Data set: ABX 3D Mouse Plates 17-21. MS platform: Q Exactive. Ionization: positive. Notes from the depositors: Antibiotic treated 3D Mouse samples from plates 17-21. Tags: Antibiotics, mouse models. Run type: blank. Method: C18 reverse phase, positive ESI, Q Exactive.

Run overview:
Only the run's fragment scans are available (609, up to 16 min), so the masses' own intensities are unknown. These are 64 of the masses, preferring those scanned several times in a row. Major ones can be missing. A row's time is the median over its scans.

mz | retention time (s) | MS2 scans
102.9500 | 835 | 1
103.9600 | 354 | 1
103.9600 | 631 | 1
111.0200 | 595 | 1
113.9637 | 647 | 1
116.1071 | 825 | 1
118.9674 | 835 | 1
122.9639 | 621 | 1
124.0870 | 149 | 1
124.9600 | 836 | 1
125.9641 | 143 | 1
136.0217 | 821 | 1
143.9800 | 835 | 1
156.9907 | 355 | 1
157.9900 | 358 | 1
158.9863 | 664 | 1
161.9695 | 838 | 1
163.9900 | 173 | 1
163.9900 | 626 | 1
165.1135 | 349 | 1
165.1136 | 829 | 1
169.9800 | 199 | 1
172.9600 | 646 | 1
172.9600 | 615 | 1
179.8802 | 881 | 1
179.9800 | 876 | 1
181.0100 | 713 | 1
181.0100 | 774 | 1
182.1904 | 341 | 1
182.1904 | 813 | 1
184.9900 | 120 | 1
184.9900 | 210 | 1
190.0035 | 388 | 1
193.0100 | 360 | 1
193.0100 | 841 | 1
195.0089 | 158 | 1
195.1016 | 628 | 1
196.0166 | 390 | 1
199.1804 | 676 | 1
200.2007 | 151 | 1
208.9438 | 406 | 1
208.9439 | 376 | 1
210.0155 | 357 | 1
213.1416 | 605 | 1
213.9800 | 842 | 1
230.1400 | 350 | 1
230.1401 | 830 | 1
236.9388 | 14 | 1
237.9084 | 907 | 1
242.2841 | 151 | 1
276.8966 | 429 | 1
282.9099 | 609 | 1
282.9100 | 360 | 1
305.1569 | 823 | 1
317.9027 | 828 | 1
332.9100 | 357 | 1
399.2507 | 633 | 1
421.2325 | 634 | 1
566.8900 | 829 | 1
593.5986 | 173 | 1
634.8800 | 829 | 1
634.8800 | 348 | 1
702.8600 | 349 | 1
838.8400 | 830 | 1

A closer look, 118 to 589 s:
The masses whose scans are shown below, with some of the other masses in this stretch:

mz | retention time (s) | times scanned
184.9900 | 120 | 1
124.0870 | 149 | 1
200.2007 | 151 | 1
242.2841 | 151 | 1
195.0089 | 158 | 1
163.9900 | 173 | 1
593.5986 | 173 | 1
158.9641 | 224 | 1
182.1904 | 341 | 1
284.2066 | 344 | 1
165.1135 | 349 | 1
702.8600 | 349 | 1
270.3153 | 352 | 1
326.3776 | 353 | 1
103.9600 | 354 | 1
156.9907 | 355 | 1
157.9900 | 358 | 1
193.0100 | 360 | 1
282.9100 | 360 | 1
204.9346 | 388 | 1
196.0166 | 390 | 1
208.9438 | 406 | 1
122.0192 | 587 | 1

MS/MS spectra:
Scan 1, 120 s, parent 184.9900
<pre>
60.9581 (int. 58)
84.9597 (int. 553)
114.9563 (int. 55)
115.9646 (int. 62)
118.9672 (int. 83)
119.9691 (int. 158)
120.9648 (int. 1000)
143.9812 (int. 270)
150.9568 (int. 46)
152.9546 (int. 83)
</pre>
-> Reads as inorganic or metal-containing ion.

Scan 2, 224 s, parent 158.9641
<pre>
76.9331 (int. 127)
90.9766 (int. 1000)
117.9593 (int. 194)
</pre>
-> Reads as salt cluster ion.

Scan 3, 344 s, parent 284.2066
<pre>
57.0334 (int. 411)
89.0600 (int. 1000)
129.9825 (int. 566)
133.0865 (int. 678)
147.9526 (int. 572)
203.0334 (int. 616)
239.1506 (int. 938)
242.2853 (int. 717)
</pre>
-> Ion formula probably C12H30NO6+. The call may need more than this one scan.

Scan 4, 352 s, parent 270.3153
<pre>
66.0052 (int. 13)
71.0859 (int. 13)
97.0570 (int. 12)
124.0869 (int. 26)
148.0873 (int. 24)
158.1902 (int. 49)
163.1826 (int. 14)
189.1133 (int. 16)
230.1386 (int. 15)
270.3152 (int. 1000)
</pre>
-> Ion formula C18H40N+; adduct and structure open.

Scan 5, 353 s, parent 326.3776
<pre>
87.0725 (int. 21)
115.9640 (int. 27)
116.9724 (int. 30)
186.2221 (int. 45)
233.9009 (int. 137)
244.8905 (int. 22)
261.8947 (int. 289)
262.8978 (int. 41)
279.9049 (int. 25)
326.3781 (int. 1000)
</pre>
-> Ion formula probably C22H48N+.

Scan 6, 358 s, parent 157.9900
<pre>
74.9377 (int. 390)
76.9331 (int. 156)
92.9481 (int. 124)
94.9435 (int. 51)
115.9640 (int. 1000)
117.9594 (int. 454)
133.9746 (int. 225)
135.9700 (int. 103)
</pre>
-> Reads as inorganic or metal-containing ion.

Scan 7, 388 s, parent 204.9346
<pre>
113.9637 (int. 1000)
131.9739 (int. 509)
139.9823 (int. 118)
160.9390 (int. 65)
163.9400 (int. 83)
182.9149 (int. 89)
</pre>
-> Reads as inorganic or metal-containing ion.

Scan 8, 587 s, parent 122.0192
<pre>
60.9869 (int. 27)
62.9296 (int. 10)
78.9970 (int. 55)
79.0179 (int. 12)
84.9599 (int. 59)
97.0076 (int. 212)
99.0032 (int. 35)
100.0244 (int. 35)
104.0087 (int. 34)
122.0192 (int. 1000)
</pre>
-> Mass differences fit H2O to 104.0087.

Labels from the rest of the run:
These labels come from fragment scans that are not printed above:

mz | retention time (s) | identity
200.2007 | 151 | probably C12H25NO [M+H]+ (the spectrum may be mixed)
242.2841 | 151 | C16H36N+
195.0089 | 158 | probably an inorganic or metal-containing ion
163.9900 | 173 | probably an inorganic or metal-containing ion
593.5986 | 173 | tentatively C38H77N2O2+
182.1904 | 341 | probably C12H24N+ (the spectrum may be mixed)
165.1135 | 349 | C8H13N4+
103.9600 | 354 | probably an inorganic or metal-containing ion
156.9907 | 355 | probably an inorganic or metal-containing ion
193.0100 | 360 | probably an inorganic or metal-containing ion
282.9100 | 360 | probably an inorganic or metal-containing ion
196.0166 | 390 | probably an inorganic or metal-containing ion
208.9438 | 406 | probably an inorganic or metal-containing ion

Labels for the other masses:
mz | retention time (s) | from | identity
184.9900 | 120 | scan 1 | probably an inorganic or metal-containing ion
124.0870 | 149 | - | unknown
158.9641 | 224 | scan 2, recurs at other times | probably a salt cluster ion (perhaps background, or a peak's tail)
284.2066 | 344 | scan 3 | tentatively C12H30NO6+
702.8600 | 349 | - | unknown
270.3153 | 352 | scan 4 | probably C18H40N+
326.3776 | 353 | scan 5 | tentatively C22H48N+
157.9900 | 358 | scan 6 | probably an inorganic or metal-containing ion
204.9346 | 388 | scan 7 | probably an inorganic or metal-containing ion
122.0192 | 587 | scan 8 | unknown